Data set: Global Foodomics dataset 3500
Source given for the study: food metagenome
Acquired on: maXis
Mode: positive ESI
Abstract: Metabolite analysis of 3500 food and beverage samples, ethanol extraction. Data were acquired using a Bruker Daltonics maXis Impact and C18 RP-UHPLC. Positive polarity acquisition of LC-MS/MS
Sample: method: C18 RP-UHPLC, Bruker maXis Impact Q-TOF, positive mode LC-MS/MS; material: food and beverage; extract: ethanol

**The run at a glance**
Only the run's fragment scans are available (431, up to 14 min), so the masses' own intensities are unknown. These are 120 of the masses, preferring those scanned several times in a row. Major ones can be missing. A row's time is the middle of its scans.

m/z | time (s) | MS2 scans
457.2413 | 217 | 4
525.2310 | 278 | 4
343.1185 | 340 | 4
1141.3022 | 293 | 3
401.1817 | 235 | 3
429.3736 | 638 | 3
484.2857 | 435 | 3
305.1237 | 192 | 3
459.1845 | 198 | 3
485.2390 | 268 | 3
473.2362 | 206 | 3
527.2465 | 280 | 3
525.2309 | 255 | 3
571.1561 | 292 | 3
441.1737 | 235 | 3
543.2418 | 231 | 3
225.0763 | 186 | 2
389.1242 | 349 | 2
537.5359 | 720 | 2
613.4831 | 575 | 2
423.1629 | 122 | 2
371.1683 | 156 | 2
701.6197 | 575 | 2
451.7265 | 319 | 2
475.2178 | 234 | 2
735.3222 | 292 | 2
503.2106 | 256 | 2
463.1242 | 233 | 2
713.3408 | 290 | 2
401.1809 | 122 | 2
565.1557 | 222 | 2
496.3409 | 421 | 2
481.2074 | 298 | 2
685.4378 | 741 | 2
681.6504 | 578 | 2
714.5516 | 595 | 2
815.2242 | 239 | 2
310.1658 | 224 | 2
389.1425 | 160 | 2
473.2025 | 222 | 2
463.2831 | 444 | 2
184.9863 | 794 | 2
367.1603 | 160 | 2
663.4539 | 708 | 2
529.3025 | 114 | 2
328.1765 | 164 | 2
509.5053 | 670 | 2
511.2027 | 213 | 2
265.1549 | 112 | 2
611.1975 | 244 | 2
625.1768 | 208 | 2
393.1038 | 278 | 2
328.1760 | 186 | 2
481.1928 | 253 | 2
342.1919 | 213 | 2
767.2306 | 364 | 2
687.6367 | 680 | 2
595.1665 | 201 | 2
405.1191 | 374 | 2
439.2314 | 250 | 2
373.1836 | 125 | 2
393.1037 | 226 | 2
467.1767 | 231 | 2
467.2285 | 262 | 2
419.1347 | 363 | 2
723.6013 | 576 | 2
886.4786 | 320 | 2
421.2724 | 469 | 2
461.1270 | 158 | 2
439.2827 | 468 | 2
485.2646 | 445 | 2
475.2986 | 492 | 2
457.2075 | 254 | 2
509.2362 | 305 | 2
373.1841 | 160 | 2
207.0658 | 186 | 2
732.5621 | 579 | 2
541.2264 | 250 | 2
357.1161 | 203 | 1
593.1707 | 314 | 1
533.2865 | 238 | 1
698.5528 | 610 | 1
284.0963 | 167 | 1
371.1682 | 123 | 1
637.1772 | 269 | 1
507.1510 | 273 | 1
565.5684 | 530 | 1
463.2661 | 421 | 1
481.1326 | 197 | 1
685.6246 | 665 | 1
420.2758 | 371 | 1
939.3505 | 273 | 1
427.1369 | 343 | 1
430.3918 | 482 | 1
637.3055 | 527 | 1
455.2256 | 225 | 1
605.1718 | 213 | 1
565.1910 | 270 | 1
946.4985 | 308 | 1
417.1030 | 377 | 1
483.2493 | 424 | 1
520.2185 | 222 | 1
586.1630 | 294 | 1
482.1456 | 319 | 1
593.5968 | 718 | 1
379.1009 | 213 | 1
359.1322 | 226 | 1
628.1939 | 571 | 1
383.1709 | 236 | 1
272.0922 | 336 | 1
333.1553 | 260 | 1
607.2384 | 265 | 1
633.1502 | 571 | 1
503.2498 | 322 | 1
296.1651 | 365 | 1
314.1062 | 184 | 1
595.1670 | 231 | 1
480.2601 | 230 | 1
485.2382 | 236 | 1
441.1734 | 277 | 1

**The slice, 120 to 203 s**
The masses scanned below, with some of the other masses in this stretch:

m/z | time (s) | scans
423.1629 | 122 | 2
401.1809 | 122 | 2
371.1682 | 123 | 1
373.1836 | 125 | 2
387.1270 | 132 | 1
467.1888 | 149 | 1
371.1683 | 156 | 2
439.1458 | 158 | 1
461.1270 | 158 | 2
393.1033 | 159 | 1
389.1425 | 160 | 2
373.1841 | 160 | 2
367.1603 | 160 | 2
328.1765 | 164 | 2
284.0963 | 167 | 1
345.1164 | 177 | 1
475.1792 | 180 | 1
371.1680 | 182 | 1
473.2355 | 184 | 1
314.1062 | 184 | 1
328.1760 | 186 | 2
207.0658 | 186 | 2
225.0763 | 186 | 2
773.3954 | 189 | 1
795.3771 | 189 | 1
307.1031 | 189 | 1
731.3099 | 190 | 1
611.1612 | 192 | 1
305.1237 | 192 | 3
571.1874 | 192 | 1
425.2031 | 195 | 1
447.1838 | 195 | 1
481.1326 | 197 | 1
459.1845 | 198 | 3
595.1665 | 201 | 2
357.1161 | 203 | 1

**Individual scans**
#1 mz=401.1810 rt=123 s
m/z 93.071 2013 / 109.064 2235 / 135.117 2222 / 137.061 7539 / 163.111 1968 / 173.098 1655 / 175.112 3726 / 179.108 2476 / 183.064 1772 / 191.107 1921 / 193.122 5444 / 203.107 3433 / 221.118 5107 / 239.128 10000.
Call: Precursor loses C6H10O5 to 239.128, C6H12O6 to 221.118. Likely formula C19H28O9 ([M+H]+, ion C19H29O9+). Confidence 0.77.

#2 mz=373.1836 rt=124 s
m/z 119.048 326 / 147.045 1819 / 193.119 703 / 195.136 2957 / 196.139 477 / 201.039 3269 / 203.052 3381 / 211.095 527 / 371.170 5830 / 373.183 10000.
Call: Assigned product ions: 195.136 C10H20NaO2+, 147.045 C9H7O2+. Likely formula C16H30O8 ([M+Na]+, ion C16H30NaO8+).

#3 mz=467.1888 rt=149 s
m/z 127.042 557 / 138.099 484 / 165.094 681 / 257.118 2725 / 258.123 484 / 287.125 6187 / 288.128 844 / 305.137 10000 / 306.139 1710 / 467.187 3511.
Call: Likely formula C21H32O10 ([M+Na]+, ion C21H32NaO10+). Confidence 0.95.

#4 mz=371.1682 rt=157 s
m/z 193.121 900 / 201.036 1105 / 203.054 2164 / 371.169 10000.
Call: Peaks explained: 203.054 C6H12NaO6+, 193.121 C10H18NaO2+. Composition C16H28NaO8+; not identified further. Confidence 0.98.

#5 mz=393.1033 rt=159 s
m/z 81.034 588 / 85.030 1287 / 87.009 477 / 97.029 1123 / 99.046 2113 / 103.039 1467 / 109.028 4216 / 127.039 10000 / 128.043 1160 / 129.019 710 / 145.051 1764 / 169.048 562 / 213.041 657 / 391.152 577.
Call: Composition C15H21O12+; not identified further. Confidence 0.98.

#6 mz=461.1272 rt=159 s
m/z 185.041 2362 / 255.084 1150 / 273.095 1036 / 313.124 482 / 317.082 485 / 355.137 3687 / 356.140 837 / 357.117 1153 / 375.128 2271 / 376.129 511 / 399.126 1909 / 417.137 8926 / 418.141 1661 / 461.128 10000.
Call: Fragment formulas: 417.137 C16H26NaO11+, 355.137 C15H24NaO8+. Likely formula C17H26O13 ([M+Na]+, ion C17H26NaO13+). Confidence 0.98.

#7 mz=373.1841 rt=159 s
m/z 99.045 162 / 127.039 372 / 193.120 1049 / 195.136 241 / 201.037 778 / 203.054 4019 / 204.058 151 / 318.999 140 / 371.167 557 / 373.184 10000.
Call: Likely formula C16H30O8 ([M+Na]+, ion C16H30NaO8+). Confidence 0.97. Likely class: Fatty Acyls.

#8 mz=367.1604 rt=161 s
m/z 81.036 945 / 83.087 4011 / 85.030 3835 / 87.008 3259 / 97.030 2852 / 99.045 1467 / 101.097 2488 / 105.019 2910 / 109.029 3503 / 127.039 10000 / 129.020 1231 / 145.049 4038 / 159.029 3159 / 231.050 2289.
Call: Likely formula C15H26O10 ([M+H]+, ion C15H27O10+). Confidence 1.00. Likely class: Fatty Acyls.

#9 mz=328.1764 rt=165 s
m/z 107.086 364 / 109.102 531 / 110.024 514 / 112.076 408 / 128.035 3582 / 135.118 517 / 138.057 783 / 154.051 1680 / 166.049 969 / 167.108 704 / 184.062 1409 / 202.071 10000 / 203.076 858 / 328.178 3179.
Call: Assigned product ions: 202.071 C8H12NO5+, 128.035 C5H6NO3+. Likely formula C16H25NO6 ([M+H]+, ion C16H26NO6+). Confidence 0.79.

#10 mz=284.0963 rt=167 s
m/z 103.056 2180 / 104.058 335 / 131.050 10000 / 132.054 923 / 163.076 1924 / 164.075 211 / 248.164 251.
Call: Composition C13H18NO4S+; not identified further. Confidence 1.00. Likely class: Carboxylic acids and derivatives.

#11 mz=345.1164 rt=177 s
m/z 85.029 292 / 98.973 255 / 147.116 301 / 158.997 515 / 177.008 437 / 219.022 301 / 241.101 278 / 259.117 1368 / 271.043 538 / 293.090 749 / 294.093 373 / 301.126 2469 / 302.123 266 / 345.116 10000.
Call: Precursor loses CO2 to 301.126, C3H2O3 to 259.117. Fragment formulas: 301.126 C12H22NaO7+, 271.043 C9H12NaO8+, 259.117 C10H20NaO6+. Likely formula C13H22O9 ([M+Na]+, ion C13H22NaO9+). Confidence 0.76.
Structure candidates for C13H22O9 [M+Na]+, most likely first:
- CCCCOC1OC(COC(=O)CC(=O)O)C(O)C(O)C1O (in silico) (0.14)
- CCC(C)OC1OC(COC(=O)CC(=O)O)C(O)C(O)C1O (in silico) (0.03)
- not listed (0.83)

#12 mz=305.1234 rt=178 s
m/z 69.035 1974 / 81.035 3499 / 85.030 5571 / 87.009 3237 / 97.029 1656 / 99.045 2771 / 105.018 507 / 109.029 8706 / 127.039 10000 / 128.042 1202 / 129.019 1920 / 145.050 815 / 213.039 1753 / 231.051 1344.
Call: Small ions: 129.019 C5H5O4+, 127.039 C6H7O3+, 109.029 C6H5O2+, 105.018 C3H5O4+, 97.029 C5H5O2+.

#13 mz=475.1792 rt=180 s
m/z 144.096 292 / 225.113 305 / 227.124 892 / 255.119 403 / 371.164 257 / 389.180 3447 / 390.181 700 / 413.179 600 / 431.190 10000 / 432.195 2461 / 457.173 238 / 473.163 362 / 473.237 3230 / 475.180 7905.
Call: Precursor loses CO2 to 431.190, C3H2O3 to 389.180. Peaks explained: 431.190 C18H32NaO10+, 413.179 C18H30NaO9+. Tentative composition C19H32NaO12+. Confidence 0.59.

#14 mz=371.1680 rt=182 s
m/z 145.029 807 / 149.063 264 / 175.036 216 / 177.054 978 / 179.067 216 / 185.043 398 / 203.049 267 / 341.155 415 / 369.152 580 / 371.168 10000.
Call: Assigned product ions: 185.043 C6H10NaO5+, 145.029 C9H5O2+. Tentative composition C16H28NaO8+.

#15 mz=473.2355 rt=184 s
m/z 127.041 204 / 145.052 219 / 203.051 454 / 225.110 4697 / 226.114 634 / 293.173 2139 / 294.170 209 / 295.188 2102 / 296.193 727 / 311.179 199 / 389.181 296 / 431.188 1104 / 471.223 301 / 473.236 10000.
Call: Precursor loses C3H6 to 431.188, C6H12O6 to 293.173.

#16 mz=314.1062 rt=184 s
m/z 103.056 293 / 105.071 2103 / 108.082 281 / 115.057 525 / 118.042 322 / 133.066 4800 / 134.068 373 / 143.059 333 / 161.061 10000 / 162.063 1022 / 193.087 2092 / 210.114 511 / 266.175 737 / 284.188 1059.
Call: Composition C14H20NO5S+; not identified further. Confidence 0.99.

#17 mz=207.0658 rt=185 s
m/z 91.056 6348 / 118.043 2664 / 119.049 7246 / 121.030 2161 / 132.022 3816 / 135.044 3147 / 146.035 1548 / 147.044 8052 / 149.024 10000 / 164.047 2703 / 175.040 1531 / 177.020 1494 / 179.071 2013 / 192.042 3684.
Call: Composition C11H11O4+; not identified further. Confidence 1.00. Likely class: Cinnamic acids and derivatives.

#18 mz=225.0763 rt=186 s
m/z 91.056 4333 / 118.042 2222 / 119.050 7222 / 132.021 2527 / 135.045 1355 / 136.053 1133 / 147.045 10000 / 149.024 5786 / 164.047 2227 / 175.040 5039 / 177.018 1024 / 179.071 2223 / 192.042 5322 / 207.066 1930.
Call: Assigned product ions: 179.071 C10H11O3+, 175.040 C10H7O3+, 149.024 C8H5O3+, 147.045 C9H7O2+, 119.050 C8H7O+, 91.056 C7H7+. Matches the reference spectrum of Sinapic acid. Formula C11H12O5, ion [M+H]+, structure COc1cc(C=CC(=O)O)cc(OC)c1O. Belongs to Cinnamic acids and derivatives.

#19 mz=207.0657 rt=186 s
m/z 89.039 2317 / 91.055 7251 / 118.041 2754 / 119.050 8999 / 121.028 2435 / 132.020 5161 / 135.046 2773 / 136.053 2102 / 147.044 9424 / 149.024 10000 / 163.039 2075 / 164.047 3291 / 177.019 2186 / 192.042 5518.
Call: Elutes with scan 18, and together they fit one molecule, C11H12O5, as [M+H]+ there and [M+H-H2O]+ here. Precursor loses C2H4O2 to 147.044. Assigned product ions: 149.024 C8H5O3+, 147.044 C9H7O2+, 119.050 C8H7O+, 91.055 C7H7+. [M+H-H2O]+ of C11H12O5; probably Sinapic acid, COc1cc(C=CC(=O)O)cc(OC)c1O or a near isomer. Confidence 0.73. Likely class: Cinnamic acids and derivatives.
Structure candidates for C11H12O5 [M+H-H2O]+, most likely first:
- Sinapic acid, COc1cc(C=CC(=O)O)cc(OC)c1O (0.41)
- not listed (0.59)

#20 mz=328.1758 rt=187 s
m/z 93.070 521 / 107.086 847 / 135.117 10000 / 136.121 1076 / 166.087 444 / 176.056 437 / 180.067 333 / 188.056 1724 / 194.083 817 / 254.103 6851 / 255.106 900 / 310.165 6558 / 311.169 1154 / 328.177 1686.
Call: Likely formula C16H25NO6 ([M+H]+, ion C16H26NO6+). Confidence 0.87.

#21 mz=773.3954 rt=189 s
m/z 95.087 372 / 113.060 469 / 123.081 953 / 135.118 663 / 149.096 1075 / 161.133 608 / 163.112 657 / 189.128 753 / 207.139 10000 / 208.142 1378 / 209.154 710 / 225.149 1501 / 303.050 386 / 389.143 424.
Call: Composition C38H61O16+; not identified further. Confidence 0.98.
Structure candidates for C19H30O8 [2M+H]+, most likely first:
- CC1=C(C=CC(C)O)C(C)(C)CC(OC2OC(CO)C(O)C(O)C2O)C1=O (in silico) (0.13)
- Apocynoside I, CC(O)C=CC1C(COC2OC(CO)C(O)C(O)C2O)=CC(=O)CC1(C)C (0.05)
- CC1=CC(=O)CC(C)(C)C1=CC(O)C(C)OC1OC(CO)C(O)C(O)C1O (0.04)
- CC1=C(C=CC(C)OC2OC(CO)C(O)C(O)C2O)C(C)(C)CC(O)C1=O (0.04)
- not listed (0.74)

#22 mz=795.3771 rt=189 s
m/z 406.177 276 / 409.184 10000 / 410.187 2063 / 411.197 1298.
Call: Composition C38H60NaO16+; not identified further. Another ion of the same compound would help confirm this. Confidence 0.94.

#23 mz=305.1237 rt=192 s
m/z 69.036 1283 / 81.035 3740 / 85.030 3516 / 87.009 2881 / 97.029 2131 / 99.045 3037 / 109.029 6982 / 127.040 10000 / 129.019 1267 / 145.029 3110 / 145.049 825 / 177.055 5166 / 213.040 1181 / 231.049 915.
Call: Assigned product ions: 177.055 C10H9O3+, 145.029 C9H5O2+, 127.040 C6H7O3+, 109.029 C6H5O2+, 99.045 C5H7O2+, 97.029 C5H5O2+. Composition C13H21O8+; not identified further. Confidence 0.99.

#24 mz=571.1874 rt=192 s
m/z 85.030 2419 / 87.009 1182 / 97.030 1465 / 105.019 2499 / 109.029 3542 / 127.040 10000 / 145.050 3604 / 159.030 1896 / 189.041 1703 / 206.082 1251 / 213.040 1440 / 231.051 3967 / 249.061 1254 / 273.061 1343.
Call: Tentative composition C22H35O17+. Confidence 0.79.

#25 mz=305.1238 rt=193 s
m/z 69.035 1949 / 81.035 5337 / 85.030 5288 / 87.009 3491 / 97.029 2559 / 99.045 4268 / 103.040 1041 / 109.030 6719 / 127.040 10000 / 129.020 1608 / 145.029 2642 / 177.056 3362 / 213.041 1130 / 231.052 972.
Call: Small ions: 127.040 C6H7O3+, 99.045 C5H7O2+, 97.029 C5H5O2+.

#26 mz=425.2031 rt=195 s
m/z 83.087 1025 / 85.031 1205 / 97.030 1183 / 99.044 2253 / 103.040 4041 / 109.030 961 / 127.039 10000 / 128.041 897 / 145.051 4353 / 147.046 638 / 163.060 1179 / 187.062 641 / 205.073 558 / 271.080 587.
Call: Small ions: 127.039 C6H7O3+, 99.044 C5H7O2+.

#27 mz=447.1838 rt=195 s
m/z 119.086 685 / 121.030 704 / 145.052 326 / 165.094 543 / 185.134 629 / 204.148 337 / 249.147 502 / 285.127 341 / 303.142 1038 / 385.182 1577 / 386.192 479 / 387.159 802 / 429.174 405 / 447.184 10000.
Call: Precursor loses H2O to 429.174. Tentative composition C18H32NaO11+. Another ion of the same compound would help confirm this.

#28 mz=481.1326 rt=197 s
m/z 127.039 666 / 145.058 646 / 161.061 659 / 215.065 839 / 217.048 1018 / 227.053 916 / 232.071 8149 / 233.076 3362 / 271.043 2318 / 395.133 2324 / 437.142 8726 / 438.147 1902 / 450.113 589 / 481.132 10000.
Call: Likely formula C20H26O12 ([M+Na]+, ion C20H26NaO12+). Confidence 0.96. Likely class: Organooxygen compounds.
Structure candidates for C20H26O12 [M+Na]+, most likely first:
- COc1cc(C=CCO)cc(OC)c1OC1OC(COC(=O)CC(=O)O)C(O)C(O)C1O (in silico) (0.20)
- not listed (0.80)

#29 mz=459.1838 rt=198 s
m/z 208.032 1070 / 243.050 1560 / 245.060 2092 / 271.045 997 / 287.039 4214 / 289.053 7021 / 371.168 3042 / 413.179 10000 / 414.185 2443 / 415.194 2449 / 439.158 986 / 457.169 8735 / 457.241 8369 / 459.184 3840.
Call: Precursor loses CO2 to 415.194, CH2O2 to 413.179. Likely formula C19H32O11 ([M+Na]+, ion C19H32NaO11+). A better scan would help confirm this. Confidence 0.92.

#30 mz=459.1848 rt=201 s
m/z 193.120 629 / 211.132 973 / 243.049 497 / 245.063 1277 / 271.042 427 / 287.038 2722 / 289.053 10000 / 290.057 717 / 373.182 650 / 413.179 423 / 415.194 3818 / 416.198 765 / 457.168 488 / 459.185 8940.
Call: Likely formula C19H32O11 ([M+Na]+, ion C19H32NaO11+). Confidence 0.95.

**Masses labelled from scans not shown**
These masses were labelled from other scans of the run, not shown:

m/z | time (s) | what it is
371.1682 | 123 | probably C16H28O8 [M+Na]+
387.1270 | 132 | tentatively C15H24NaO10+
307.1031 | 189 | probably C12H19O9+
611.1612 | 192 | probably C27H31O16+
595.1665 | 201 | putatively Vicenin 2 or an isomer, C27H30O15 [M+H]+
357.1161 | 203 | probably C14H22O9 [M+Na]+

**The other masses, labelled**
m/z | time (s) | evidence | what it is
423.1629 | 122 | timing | probably [M+Na]+ of the molecule that gives 401.1809 (C19H28O9)
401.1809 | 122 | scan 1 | probably C19H28O9 [M+H]+
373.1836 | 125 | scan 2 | probably C16H30O8 [M+Na]+
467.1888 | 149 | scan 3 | probably C21H32O10 [M+Na]+
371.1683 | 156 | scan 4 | C16H28NaO8+
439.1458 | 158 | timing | probably [M+H]+ of the molecule that gives 461.1270 (C17H26O13)
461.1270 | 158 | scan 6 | probably C17H26O13 [M+Na]+
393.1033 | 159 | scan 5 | C15H21O12+
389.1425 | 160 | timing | probably [M+Na]+ of the molecule that gives 367.1603 (C15H26O10)
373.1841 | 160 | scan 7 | probably C16H30O8 [M+Na]+
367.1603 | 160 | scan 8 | probably C15H26O10 [M+H]+
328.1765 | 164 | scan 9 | probably C16H25NO6 [M+H]+
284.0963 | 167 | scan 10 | C13H18NO4S+
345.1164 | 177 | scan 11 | probably C13H22O9 [M+Na]+
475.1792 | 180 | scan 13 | tentatively C19H32NaO12+
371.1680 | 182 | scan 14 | tentatively C16H28NaO8+
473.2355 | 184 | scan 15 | unlabelled
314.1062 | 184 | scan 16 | C14H20NO5S+
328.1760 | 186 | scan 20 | probably C16H25NO6 [M+H]+
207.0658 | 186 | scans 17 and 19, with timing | probably [M+H-H2O]+ of the molecule that gives 225.0763 (putatively Sinapic acid)
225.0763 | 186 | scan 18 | putatively Sinapic acid, C11H12O5 [M+H]+
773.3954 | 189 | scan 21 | C38H61O16+
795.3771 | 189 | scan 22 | probably C38H60NaO16+
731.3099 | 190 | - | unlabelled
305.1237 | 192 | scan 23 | C13H21O8+
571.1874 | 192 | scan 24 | tentatively C22H35O17+
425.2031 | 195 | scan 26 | unlabelled
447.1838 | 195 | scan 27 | tentatively C18H32NaO11+
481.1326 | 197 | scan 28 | probably C20H26O12 [M+Na]+
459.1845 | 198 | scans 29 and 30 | probably C19H32O11 [M+Na]+

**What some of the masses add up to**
- At 122 s, 2 masses probably come from one molecule, C19H28O9: 401.1809 [M+H]+ and 423.1629 [M+Na]+.
- At 158 s, 2 masses probably come from one molecule, C17H26O13: 461.1270 [M+Na]+ and 439.1458 [M+H]+.
- At 160 s, 2 masses probably come from one molecule, C15H26O10: 367.1603 [M+H]+ and 389.1425 [M+Na]+.
- At 186 s, 2 masses probably come from one molecule, putatively Sinapic acid (C11H12O5): 225.0763 [M+H]+ and 207.0658 [M+H-H2O]+.